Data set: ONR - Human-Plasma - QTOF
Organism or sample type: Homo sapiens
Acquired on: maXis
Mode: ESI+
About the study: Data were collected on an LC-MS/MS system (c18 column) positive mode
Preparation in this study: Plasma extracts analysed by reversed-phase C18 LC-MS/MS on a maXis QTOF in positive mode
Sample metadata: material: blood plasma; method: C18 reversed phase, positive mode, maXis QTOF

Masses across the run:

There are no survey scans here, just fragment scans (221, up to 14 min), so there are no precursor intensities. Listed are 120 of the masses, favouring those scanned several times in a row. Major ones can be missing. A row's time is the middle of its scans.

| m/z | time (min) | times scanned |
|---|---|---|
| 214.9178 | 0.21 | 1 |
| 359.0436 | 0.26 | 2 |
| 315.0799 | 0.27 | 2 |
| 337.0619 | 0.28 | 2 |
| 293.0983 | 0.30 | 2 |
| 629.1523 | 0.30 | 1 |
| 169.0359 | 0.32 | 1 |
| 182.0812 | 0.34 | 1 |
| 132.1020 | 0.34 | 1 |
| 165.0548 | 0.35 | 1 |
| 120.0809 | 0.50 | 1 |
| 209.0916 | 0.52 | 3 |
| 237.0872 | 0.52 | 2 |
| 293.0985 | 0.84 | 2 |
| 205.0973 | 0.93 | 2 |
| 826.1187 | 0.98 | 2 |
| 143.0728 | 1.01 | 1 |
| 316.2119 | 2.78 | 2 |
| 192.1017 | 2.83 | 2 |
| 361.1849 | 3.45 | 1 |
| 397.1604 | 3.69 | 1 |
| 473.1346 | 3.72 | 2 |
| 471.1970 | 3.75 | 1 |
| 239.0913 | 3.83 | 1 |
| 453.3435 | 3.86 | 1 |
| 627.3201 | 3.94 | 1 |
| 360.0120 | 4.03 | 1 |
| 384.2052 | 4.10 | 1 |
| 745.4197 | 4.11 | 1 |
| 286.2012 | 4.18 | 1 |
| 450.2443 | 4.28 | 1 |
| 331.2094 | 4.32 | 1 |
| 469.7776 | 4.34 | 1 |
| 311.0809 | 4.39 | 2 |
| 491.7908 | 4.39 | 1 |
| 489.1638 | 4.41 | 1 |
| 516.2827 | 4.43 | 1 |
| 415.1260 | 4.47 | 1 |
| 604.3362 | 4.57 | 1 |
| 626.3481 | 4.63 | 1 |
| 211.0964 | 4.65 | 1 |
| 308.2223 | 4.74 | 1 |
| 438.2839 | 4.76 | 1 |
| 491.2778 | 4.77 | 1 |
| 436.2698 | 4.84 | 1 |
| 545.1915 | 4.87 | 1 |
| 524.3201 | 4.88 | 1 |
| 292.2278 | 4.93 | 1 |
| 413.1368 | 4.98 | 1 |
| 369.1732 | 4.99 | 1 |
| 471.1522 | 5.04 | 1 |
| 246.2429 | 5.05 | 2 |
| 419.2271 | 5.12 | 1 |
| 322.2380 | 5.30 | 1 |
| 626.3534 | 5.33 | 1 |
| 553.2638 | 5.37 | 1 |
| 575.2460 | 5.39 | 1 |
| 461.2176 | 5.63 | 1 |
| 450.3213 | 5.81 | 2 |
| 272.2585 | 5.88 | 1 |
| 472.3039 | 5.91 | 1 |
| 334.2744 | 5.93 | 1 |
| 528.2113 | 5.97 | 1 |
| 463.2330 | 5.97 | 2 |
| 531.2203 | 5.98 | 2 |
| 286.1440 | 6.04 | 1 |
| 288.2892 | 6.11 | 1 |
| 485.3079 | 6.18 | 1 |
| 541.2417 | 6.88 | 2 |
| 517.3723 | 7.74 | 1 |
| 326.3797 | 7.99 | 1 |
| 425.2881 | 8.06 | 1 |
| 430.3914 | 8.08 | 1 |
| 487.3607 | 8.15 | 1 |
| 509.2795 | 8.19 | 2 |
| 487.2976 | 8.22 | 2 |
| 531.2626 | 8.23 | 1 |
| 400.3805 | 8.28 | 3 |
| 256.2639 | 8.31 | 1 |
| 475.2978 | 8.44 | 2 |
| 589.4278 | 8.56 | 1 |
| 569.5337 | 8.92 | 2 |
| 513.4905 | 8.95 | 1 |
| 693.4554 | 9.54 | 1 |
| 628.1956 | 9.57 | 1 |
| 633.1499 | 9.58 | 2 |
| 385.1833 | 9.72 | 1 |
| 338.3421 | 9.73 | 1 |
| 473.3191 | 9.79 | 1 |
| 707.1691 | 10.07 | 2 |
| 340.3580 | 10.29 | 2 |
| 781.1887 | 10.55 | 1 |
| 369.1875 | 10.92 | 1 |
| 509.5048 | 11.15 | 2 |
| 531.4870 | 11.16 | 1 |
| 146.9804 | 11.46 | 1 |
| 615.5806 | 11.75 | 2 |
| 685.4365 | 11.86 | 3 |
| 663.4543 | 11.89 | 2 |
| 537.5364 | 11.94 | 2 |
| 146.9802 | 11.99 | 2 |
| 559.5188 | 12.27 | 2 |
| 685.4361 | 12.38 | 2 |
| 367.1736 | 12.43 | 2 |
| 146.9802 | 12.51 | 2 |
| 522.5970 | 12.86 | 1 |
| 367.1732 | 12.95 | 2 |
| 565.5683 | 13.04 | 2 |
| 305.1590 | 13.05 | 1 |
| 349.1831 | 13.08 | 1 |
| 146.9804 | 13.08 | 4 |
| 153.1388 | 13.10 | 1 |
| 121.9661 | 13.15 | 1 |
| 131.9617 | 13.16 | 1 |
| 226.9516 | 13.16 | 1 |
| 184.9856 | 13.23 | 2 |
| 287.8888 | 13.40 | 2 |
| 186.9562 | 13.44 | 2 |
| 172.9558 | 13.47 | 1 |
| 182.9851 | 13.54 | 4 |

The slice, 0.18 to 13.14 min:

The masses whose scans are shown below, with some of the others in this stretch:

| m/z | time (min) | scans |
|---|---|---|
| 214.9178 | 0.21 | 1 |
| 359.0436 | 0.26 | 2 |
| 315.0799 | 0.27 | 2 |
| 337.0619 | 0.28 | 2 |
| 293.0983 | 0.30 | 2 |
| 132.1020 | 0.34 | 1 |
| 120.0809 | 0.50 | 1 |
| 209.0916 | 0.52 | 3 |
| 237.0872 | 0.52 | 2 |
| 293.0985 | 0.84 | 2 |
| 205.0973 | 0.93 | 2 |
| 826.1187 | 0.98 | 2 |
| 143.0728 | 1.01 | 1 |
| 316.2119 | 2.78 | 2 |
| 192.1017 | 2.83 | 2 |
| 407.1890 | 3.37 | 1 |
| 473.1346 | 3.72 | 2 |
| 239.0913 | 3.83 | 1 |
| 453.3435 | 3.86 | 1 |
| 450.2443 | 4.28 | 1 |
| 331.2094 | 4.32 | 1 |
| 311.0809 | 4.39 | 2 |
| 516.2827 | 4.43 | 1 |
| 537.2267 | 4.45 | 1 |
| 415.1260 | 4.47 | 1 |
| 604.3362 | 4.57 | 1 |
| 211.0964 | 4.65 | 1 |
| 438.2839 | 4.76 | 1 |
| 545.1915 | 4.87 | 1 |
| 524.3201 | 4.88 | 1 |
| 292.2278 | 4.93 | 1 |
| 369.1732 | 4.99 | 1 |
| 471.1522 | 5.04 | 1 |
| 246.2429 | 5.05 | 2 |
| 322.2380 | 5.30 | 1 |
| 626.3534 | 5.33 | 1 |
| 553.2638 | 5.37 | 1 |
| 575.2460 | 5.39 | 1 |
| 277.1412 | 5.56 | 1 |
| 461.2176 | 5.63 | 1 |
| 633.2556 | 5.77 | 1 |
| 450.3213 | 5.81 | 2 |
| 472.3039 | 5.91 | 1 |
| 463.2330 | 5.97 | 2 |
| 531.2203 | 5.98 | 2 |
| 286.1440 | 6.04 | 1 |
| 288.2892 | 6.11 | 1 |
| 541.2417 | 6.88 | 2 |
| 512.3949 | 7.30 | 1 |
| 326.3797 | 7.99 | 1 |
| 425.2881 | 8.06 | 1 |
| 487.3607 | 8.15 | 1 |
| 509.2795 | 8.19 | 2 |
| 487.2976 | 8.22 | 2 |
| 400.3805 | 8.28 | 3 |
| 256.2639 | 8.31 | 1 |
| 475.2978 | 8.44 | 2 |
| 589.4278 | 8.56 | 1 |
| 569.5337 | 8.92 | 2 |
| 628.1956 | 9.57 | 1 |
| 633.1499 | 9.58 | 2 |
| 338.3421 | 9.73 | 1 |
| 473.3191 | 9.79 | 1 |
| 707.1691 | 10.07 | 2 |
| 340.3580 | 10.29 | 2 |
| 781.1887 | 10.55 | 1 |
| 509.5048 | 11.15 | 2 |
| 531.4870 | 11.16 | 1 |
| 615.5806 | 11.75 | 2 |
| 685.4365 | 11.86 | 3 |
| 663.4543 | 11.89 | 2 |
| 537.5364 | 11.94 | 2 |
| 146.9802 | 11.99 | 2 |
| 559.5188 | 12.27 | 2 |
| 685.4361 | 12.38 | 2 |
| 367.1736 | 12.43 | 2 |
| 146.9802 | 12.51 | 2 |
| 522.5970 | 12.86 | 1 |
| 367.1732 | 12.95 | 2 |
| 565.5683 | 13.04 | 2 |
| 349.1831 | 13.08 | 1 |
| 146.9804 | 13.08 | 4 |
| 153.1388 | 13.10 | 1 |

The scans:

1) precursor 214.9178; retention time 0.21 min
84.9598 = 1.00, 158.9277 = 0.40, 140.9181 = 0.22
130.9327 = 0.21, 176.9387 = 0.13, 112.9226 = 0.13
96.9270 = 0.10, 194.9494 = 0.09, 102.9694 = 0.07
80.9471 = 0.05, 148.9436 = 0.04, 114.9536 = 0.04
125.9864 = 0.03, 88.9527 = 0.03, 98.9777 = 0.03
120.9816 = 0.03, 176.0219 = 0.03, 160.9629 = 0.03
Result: Likely inorganic or metal-containing ion. Confidence 0.80.

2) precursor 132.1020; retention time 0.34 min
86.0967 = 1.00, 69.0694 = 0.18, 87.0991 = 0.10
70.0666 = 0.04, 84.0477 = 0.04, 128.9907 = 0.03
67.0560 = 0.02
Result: Tentatively Leucine, CC(C)CC(N)C(=O)O or a related isomer (C6H13NO2, [M+H]+). Confidence 0.62. Class: Carboxylic acids and derivatives.
Peak assignments: 86.0967 = C5H12N+ | 69.0694 = C5H9+

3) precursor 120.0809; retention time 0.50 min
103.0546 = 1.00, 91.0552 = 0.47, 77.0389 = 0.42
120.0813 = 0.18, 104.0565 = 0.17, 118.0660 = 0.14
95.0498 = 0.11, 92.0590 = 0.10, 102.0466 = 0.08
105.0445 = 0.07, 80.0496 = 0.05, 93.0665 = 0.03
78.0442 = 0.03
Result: Composition C8H10N+; not identified further. A better scan would help confirm this. Confidence 0.98.
Peak assignments: 120.0813 = C8H10N+ (precursor) | 103.0546 = C8H7+ | 80.0496 = C5H6N+ | 77.0389 = C6H5+

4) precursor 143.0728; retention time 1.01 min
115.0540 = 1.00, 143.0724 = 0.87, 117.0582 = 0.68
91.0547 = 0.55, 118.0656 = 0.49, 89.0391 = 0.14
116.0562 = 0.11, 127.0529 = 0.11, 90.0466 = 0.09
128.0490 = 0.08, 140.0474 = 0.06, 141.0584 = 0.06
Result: By mass alone: 115.0540 C9H7+, 91.0547 C7H7+. No formula scored well. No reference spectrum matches.

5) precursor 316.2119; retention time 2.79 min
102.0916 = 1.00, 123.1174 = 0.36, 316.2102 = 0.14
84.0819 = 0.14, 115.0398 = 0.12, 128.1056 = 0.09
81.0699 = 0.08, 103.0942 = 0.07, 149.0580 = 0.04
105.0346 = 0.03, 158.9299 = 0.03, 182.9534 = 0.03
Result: Ion formula probably C16H30NO5+. This spectrum alone may not be enough to confirm it. Confidence 0.82.
Peak assignments: 316.2102 = C16H30NO5+ (precursor) | 123.1174 = C9H15+ | 115.0398 = C5H7O3+ | 102.0916 = C5H12NO+ | 81.0699 = C6H9+

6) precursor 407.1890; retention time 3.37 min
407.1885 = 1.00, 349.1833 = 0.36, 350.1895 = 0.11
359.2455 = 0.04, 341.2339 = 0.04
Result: Ion formula probably C16H32NaO10+. Confidence 0.88.
Peak assignments: 407.1885 = C16H32NaO10+ (precursor) | 349.1833 = C14H30NaO8+

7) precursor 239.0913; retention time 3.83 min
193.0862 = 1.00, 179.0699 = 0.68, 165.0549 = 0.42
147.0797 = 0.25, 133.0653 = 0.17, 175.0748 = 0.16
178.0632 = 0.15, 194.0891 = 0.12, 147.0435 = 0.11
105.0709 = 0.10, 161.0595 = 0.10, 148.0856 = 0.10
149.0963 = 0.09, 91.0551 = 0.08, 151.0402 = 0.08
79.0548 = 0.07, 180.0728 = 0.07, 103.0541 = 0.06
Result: Ion C12H15O5+, likely [M+H]+ of C12H14O5; structure open. Confidence 0.77.
Possible structures for C12H14O5 [M+H]+ (probability): 3-carboxy-4-methyl-5-propylene-2-furanpropanoic acid, CC=Cc1oc(CCC(=O)O)c(C(=O)O)c1C 0.35 | 3,4-dimethyl-5-carboxyethyl-2-furanacrylic acid, Cc1c(C=CC(=O)O)oc(CCC(=O)O)c1C 0.05 | other 0.60
Peak assignments: 193.0862 = C11H13O3+ | 179.0699 = C10H11O3+ | 178.0632 = C10H10O3+• | 175.0748 = C11H11O2+ | 165.0549 = C9H9O3+ | 161.0595 = C10H9O2+ | 149.0963 = C10H13O+ | 147.0797 = C10H11O+ | 147.0435 = C9H7O2+ | 133.0653 = C9H9O+ | 103.0541 = C8H7+ | 91.0551 = C7H7+ | 79.0548 = C6H7+

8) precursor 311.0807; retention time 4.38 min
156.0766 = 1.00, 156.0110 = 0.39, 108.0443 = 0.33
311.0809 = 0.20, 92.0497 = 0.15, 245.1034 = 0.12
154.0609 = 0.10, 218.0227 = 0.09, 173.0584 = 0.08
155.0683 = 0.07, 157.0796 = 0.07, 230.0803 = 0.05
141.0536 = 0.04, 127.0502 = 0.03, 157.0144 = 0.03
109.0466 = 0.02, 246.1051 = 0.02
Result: [M+H]+ of C12H14N4O4S, probably Sulfadimethoxine, COc1cc(NS(=O)(=O)c2ccc(N)cc2)nc(OC)n1. Confidence 0.79. Class: Benzene and substituted derivatives.
Possible structures for C12H14N4O4S [M+H]+ (probability): Sulfadimethoxine, COc1cc(NS(=O)(=O)c2ccc(N)cc2)nc(OC)n1 0.79 | sulphamoprine, COc1cc(OC)nc(NS(=O)(=O)c2ccc(N)cc2)n1 0.09 | Sulfadoxine, COc1ncnc(NS(=O)(=O)c2ccc(N)cc2)c1OC 0.05 | other 0.07
Peak assignments: 311.0809 = C12H15N4O4S+ (precursor) | 245.1034 = C12H13N4O2+ | 218.0227 = C6H8N3O4S+ (piece *S(=O)(=O)Nc1cc(OC)nc(OC)n1) | 156.0766 = C6H10N3O2+ (piece *Nc1cc(OC)nc(OC)n1) | 156.0110 = C6H6NO2S+ (piece *S(=O)(=O)c1ccc(N)cc1) | 154.0609 = C6H8N3O2+ (piece *Nc1cc(OC)nc(OC)n1) | 108.0443 = C6H6NO+ | 92.0497 = C6H6N+ (piece *c1ccc(N)cc1)

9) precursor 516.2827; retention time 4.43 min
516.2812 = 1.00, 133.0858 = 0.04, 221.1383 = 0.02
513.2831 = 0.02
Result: Tentatively CCCCCCCCCCCCOCCOCCOCCOC(=O)CC(C(=O)O)S(=O)(=O)O or a related isomer (C22H42O10S, [M+NH4]+). A better scan would help confirm this. Confidence 0.60.
Peak assignments: 516.2812 = C22H46NO10S+ (precursor) | 221.1383 = C10H21O5+ | 133.0858 = C6H13O3+

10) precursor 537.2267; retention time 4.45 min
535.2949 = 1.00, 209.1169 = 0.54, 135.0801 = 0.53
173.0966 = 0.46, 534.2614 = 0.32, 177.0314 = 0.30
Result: Ion C26H37N2O8S+, likely [M+H]+ of C26H36N2O8S; structure open.

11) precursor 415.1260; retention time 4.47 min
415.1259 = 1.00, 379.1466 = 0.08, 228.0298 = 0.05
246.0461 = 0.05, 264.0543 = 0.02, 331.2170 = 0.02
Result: Ion formula probably C25H25ClNaS+. A better scan would help confirm this.

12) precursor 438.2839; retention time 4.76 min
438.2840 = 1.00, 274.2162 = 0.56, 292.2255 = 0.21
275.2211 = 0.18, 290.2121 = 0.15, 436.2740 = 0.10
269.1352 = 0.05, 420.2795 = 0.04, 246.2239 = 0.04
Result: Ion formula probably C24H40NO6+. Confidence 0.57.
Peak assignments: 438.2840 = C24H40NO6+ (precursor) | 290.2121 = C18H28NO2+ | 274.2162 = C18H28NO+

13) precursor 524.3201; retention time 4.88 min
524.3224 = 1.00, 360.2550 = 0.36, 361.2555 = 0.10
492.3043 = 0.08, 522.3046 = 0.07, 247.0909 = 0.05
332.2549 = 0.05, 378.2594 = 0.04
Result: Composition C28H46NO8+; not identified further.

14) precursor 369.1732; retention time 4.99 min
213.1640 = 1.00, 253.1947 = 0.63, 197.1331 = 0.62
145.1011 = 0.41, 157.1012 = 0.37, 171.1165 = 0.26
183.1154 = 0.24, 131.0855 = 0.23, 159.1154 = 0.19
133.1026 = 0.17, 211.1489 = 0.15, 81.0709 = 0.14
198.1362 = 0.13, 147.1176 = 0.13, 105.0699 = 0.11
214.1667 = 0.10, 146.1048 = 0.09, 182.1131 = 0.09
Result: Likely dehydroepiandrosterone sulfate, CC12CCC3C(CC=C4CC(OS(=O)(=O)O)CCC43C)C1CCC2=O or a close isomer (C19H28O5S, [M+H]+). Confidence 0.86. Class: Steroids and steroid derivatives.
Possible structures for C19H28O5S [M+H]+ (probability): dehydroepiandrosterone sulfate, CC12CCC3C(CC=C4CC(OS(=O)(=O)O)CCC43C)C1CCC2=O 0.43 | CC1CC2C(CC=C3CC(OS(=O)(=O)O)CCC32C)C2CCC(=O)C12 0.16 | CC12CCC3C(CC=C4CC(OSOOO)CCC43C)C1CCC2=O 0.03 | other 0.38
Peak assignments: 213.1640 = C16H21+ | 211.1489 = C16H19+ | 197.1331 = C15H17+ | 171.1165 = C13H15+ | 157.1012 = C12H13+ | 147.1176 = C11H15+ | 145.1011 = C11H13+ | 131.0855 = C10H11+ | 105.0699 = C8H9+

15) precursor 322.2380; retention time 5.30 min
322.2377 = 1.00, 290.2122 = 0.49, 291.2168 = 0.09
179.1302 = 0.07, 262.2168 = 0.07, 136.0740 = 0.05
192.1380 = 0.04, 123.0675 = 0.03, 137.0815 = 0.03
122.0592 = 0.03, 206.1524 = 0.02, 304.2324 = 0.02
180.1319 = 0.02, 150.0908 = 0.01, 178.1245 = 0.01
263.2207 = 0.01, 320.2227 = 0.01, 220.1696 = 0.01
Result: Tentatively methyl 12-(5-hydroxy-6-methyl-2-pyridinyl)dodecanoate, COC(=O)CCCCCCCCCCCc1ccc(O)c(C)n1 or a related isomer (C19H31NO3, [M+H]+). Confidence 0.50.
Possible structures for C19H31NO3 [M+H]+ (probability): methyl 12-(5-hydroxy-6-methyl-2-pyridinyl)dodecanoate, COC(=O)CCCCCCCCCCCc1ccc(O)c(C)n1 0.27 | other 0.73
Peak assignments: 322.2377 = C19H32NO3+ (precursor) | 290.2122 = C18H28NO2+ | 262.2168 = C17H28NO+ | 192.1380 = C12H18NO+ | 179.1302 = C11H17NO+• | 122.0592 = C7H8NO+

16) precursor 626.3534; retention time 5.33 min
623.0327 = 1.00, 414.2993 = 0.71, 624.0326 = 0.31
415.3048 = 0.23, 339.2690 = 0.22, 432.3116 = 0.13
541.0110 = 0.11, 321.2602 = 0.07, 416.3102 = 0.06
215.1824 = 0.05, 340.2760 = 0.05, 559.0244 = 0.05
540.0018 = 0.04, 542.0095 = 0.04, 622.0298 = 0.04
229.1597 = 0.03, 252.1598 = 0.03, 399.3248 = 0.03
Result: Ion C32H52NO11+, likely [M+H]+ of C32H51NO11; structure open. Some main peaks are unassigned, so the spectrum may be mixed.

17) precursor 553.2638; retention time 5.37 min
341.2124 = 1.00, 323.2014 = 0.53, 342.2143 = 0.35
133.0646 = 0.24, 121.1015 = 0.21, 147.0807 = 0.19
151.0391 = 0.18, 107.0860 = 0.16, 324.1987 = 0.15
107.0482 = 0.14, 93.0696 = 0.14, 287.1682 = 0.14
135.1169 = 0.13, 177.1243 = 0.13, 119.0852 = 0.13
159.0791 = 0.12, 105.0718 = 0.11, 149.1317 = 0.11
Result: Ion C28H41O11+, likely [M+H]+ of C28H40O11; structure open. This ion alone may not settle the call. Confidence 0.70.
Peak assignments: 323.2014 = C22H27O2+ | 151.0391 = C8H7O3+ | 149.1317 = C11H17+ | 147.0807 = C10H11O+ | 135.1169 = C10H15+ | 133.0646 = C9H9O+ | 121.1015 = C9H13+ | 119.0852 = C9H11+ | 107.0860 = C8H11+ | 107.0482 = C7H7O+ | 93.0696 = C7H9+

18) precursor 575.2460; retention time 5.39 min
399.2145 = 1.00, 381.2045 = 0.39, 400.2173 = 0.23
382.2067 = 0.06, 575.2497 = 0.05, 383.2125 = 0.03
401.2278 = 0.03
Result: Comes out with scan 17, and together they fit one molecule, C28H40O11, as [M+H]+ there and [M+Na]+ here. That would make the ion C28H40NaO11+.
Peak assignments: 575.2497 = C28H40NaO11+ (precursor) | 399.2145 = C22H32NaO5+ | 381.2045 = C22H30NaO4+

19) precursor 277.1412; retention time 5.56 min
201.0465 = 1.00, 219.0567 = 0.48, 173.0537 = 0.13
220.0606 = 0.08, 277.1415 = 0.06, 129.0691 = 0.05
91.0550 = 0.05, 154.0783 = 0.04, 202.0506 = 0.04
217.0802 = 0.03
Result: Composition C14H22NaO4+; not identified further. This ion alone may not settle the call. Some main peaks are unassigned, so the spectrum may be mixed.

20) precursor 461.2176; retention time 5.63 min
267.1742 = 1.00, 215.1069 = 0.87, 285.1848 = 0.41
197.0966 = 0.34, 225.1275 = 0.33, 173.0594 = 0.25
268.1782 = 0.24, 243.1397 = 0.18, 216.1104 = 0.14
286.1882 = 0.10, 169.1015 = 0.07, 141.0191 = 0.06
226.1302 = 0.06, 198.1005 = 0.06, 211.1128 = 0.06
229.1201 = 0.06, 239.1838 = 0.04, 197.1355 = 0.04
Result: Ion C25H33O8+, likely [M+H]+ of C25H32O8; structure open. Confidence 0.85.
Peak assignments: 285.1848 = C19H25O2+ | 267.1742 = C19H23O+ | 225.1275 = C16H17O+ | 215.1069 = C14H15O2+ | 197.0966 = C14H13O+ | 173.0594 = C11H9O2+ | 169.1015 = C13H13+ | 141.0191 = C6H5O4+

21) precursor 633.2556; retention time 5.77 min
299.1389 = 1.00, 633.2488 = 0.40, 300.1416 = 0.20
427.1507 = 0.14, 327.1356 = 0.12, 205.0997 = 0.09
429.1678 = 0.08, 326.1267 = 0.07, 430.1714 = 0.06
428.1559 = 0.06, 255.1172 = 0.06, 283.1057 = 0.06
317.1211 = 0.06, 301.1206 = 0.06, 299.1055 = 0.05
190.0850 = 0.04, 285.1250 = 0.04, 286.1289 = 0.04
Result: Ion formula probably C33H37N4O9+. Confidence 0.66.
Peak assignments: 633.2488 = C33H37N4O9+ (precursor) | 427.1507 = C22H23N2O7+ | 299.1389 = C17H19N2O3+ | 286.1289 = C13H20NO6+ | 255.1172 = C20H15+

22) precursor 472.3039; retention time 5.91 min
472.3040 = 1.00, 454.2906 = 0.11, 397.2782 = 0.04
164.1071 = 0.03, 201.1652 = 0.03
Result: Composition C26H43NNaO5+; not identified further.

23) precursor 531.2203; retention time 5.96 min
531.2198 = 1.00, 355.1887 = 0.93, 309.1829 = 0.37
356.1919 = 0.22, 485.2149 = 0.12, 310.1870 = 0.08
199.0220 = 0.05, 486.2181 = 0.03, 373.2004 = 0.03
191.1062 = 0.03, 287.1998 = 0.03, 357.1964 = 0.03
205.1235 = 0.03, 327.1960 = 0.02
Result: Ion C26H36NaO10+, likely [M+Na]+ of C26H36O10; structure open. Confidence 0.90.
Peak assignments: 531.2198 = C26H36NaO10+ (precursor) | 485.2149 = C25H34NaO8+ | 355.1887 = C20H28NaO4+ | 309.1829 = C19H26NaO2+ | 199.0220 = C6H8NaO6+

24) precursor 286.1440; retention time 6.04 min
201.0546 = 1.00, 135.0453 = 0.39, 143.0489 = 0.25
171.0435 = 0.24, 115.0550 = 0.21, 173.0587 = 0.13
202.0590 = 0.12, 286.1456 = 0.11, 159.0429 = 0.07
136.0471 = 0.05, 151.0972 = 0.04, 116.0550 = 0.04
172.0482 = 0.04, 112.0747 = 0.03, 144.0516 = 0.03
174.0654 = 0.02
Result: Ion formula probably C17H20NO3+. This spectrum alone may not be enough to confirm it. Confidence 0.63.
Peak assignments: 286.1456 = C17H20NO3+ (precursor) | 201.0546 = C12H9O3+ | 171.0435 = C11H7O2+ | 143.0489 = C10H7O+ | 115.0550 = C9H7+

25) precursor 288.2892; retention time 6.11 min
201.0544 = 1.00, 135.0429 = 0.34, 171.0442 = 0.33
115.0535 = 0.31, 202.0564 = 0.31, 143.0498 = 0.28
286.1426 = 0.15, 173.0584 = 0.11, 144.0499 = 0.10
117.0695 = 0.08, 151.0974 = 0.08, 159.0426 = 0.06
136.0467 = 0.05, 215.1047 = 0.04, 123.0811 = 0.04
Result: Ion formula probably C17H38NO2+. A better scan would help confirm this. Some main peaks are unassigned, so the spectrum may be mixed.

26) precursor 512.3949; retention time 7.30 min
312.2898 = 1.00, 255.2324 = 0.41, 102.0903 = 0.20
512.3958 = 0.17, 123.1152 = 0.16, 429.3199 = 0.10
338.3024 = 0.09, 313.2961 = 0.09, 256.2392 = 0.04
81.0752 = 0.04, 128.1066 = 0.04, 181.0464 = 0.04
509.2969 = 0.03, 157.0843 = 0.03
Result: Ion C29H54NO6+, likely [M+H]+ of C29H53NO6; structure open. Confidence 0.75.
Possible structures for C29H53NO6 [M+H]+ (probability): CCCCCCCCCCCCCC(=O)OCCN1C(C)(C)CC(OC(=O)CCC(=O)O)CC1(C)C (in silico) 0.17 | other 0.83
Peak assignments: 512.3958 = C29H54NO6+ (precursor) | 429.3199 = C24H45O6+ | 312.2898 = C19H38NO2+ | 255.2324 = C16H31O2+

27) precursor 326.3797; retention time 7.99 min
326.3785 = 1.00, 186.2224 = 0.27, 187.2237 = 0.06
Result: Didecyl-dimethylammonium, CCCCCCCCCC[N+](C)(C)CCCCCCCCCC or a close isomer (C22H48N, [M]+). Confidence 0.96. Class: Organonitrogen compounds.
Peak assignments: 326.3785 = C22H48N+ (precursor) | 186.2224 = C12H28N+

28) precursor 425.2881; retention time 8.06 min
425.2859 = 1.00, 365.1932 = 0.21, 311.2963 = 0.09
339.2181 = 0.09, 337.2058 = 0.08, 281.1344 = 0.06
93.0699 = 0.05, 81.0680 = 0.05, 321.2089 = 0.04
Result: Ion formula probably C22H42NaO6+.

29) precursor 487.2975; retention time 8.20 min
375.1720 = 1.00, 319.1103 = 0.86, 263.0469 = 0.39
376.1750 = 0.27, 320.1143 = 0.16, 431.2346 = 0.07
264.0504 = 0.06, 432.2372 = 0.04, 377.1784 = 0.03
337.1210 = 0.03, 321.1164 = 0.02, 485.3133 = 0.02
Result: Tentatively CC(C)(C)c1cc2c(c(C(C)(C)C)c1)OP(=O)(O)Oc1c(cc(C(C)(C)C)cc1C(C)(C)C)C2 (C29H43O4P, [M+H]+). Confidence 0.52.
Possible structures for C29H43O4P [M+H]+ (probability): CC(C)(C)c1cc2c(c(C(C)(C)C)c1)OP(=O)(O)Oc1c(cc(C(C)(C)C)cc1C(C)(C)C)C2 0.52 | CC(C)(C)c1ccc2c(C(C)(C)C)c1Cc1c(C(C)(C)C)ccc(c1C(C)(C)C)OP(=O)(O)O2 0.04 | COP1(=O)Oc2c(cc(C(C)(C)C)cc2C(C)(C)C)-c2cc(C(C)(C)C)cc(C(C)(C)C)c2O1 0.04 | CC(C)(C)c1cc2c(c(C(C)(C)C)c1)Cc1c(cc(C(C)(C)C)cc1C(C)(C)C)OP(=O)(O)O2 0.04 | other 0.36
Peak assignments: 431.2346 = C25H36O4P+ | 375.1720 = C21H28O4P+ | 319.1103 = C17H20O4P+ | 263.0469 = C13H12O4P+

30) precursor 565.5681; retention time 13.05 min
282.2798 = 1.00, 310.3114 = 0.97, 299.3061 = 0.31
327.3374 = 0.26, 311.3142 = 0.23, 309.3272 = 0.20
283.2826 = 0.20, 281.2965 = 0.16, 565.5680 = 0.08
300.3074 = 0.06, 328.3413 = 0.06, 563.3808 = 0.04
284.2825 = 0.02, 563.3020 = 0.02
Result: Tentatively N-[2-(hexadecanoylamino)ethyl]octadecanamide, CCCCCCCCCCCCCCCCCC(=O)NCCNC(=O)CCCCCCCCCCCCCCC or a related isomer (C36H72N2O2, [M+H]+). Confidence 0.59. Class: Fatty Acyls.
Peak assignments: 565.5680 = C36H73N2O2+ (precursor) | 327.3374 = C20H43N2O+ | 310.3114 = C20H40NO+ | 309.3272 = C20H41N2+ | 299.3061 = C18H39N2O+ | 282.2798 = C18H36NO+

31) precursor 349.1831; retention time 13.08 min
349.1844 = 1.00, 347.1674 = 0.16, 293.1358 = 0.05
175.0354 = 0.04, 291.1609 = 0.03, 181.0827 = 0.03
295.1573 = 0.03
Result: No formula scored well. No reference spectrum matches.

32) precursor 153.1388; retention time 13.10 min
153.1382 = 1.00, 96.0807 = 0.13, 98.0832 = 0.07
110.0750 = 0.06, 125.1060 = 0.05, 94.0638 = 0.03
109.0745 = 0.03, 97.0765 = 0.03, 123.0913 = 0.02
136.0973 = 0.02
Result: Composition C9H17N2+; not identified further. Confidence 0.98. Class: Azepanes. A better scan would help confirm this.
Peak assignments: 153.1382 = C9H17N2+ (precursor) | 123.0913 = C7H11N2+ | 97.0765 = C5H9N2+ | 96.0807 = C6H10N+

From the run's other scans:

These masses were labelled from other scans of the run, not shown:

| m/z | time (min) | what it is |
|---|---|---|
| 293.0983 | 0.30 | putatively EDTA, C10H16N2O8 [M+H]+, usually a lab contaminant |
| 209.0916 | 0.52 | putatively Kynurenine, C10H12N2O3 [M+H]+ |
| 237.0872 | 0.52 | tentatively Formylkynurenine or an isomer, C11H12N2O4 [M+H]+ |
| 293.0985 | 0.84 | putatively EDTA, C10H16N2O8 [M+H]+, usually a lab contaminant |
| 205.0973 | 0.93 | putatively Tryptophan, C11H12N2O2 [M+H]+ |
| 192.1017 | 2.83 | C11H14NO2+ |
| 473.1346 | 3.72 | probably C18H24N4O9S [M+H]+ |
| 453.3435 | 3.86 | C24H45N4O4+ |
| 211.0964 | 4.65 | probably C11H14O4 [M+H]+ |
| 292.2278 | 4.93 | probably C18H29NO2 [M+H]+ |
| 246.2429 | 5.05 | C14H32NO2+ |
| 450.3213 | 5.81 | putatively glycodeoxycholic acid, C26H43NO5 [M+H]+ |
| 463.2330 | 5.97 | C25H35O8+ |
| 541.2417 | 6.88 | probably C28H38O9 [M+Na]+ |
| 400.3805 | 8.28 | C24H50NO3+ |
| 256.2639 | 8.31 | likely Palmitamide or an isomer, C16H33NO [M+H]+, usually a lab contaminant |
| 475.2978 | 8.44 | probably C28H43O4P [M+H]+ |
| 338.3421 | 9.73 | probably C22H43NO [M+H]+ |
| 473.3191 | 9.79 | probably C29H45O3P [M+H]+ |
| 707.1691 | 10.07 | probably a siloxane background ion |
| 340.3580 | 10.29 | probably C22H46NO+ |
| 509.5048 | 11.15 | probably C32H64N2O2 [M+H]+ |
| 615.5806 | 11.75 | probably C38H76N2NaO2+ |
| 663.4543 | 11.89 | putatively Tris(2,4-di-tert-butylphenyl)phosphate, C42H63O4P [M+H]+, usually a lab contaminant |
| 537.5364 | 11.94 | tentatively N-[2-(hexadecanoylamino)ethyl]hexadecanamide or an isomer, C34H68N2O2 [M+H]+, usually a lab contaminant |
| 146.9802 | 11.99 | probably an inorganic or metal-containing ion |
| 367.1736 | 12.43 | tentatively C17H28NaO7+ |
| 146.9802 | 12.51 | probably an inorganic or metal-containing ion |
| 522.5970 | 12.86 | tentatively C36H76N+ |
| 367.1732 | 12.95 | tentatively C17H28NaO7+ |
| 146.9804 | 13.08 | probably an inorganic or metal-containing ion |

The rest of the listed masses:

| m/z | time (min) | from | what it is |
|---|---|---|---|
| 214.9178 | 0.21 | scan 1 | probably an inorganic or metal-containing ion |
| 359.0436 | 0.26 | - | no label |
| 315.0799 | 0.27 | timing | probably [M+Na]+ of the molecule that gives 293.0983 (putatively EDTA), usually a lab contaminant |
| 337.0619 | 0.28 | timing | probably [M+2Na-H]+ of the molecule that gives 293.0983 (putatively EDTA), usually a lab contaminant |
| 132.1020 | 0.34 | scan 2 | tentatively Leucine or an isomer, C6H13NO2 [M+H]+ |
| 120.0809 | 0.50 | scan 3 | probably C8H10N+ |
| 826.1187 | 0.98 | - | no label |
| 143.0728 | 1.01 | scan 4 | no label |
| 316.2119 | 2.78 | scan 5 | tentatively C16H30NO5+ |
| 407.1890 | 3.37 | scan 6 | tentatively C16H32NaO10+ |
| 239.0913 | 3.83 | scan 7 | probably C12H14O5 [M+H]+ |
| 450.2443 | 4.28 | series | probably an ethoxylated polymer, one of a series 44.026 Da apart in neutral mass |
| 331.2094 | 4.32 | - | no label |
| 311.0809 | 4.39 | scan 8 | likely Sulfadimethoxine, C12H14N4O4S [M+H]+, often an added standard |
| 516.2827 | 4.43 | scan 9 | tentatively CCCCCCCCCCCCOCCOCCOCCOC(=O)CC(C(=O)O)S(=O)(=O)O or an isomer, C22H42O10S [M+NH4]+, usually a lab contaminant |
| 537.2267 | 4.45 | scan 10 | probably C26H36N2O8S [M+H]+ |
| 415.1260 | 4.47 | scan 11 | tentatively C25H25ClNaS+ |
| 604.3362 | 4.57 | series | probably an ethoxylated polymer, one of a series 44.026 Da apart in neutral mass |
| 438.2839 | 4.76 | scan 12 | tentatively C24H40NO6+ |
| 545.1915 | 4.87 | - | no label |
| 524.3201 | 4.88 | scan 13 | probably C28H46NO8+ |
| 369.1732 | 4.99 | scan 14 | likely dehydroepiandrosterone sulfate or an isomer, C19H28O5S [M+H]+ |
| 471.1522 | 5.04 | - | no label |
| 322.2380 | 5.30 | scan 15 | tentatively methyl 12-(5-hydroxy-6-methyl-2-pyridinyl)dodecanoate or an isomer, C19H31NO3 [M+H]+ |
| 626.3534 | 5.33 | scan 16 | probably C32H51NO11 [M+H]+ (the spectrum may be mixed) |
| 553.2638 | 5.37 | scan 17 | probably C28H40O11 [M+H]+ |
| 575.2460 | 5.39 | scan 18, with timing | probably [M+Na]+ of the molecule that gives 553.2638 (C28H40O11) |
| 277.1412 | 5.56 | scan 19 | probably C14H22NaO4+ (the spectrum may be mixed) |
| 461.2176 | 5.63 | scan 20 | probably C25H32O8 [M+H]+ |
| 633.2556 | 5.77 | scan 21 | tentatively C33H37N4O9+ |
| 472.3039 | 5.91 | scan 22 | probably C26H43NNaO5+ |
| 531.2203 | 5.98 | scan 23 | probably C26H36O10 [M+Na]+ |
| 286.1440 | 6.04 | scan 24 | tentatively C17H20NO3+ |
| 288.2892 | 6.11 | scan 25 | tentatively C17H38NO2+ (the spectrum may be mixed) |
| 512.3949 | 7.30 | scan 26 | probably C29H53NO6 [M+H]+ |
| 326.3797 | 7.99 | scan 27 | Didecyl-dimethylammonium or an isomer, C22H48N [M]+, usually a lab contaminant |
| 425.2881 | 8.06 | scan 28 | tentatively C22H42NaO6+ |
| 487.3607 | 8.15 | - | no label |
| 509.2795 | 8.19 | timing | probably [M+Na]+ of the molecule that gives 487.2976 (C29H43O4P), usually a lab contaminant |
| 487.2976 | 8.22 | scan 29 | tentatively CC(C)(C)c1cc2c(c(C(C)(C)C)c1)OP(=O)(O)Oc1c(cc(C(C)(C)C)cc1C(C)(C)C)C2, C29H43O4P [M+H]+, usually a lab contaminant |
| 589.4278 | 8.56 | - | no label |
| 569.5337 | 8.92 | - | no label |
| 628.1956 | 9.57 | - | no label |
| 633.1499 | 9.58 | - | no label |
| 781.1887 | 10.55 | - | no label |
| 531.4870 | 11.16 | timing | probably [M+Na]+ of the molecule that gives 509.5048 (C32H64N2O2) |
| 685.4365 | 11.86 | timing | probably [M+Na]+ of the molecule that gives 663.4543 (putatively Tris(2,4-di-tert-butylphenyl)phosphate), usually a lab contaminant |
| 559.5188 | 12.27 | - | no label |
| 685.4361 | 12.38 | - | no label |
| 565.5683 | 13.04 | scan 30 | tentatively N-[2-(hexadecanoylamino)ethyl]octadecanamide or an isomer, C36H72N2O2 [M+H]+, usually a lab contaminant |
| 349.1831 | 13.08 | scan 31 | no label |
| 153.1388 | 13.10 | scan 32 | probably C9H17N2+ |

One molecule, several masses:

- At 0.30 min, 3 masses probably come from one molecule, putatively EDTA (C10H16N2O8), usually a lab contaminant: 293.0983 [M+H]+, 315.0799 [M+Na]+ and 337.0619 [M+2Na-H]+.
- At 5.37 min, 2 masses probably come from one molecule, C28H40O11: 553.2638 [M+H]+ and 575.2460 [M+Na]+.
- At 8.22 min, 2 masses probably come from one molecule, tentatively CC(C)(C)c1cc2c(c(C(C)(C)C)c1)OP(=O)(O)Oc1c(cc(C(C)(C)C)cc1C(C)(C)C)C2 (C29H43O4P), usually a lab contaminant: 487.2976 [M+H]+ and 509.2795 [M+Na]+.
- At 11.15 min, 2 masses probably come from one molecule, C32H64N2O2: 509.5048 [M+H]+ and 531.4870 [M+Na]+.
- At 11.89 min, 2 masses probably come from one molecule, putatively Tris(2,4-di-tert-butylphenyl)phosphate (C42H63O4P), usually a lab contaminant: 663.4543 [M+H]+ and 685.4365 [M+Na]+.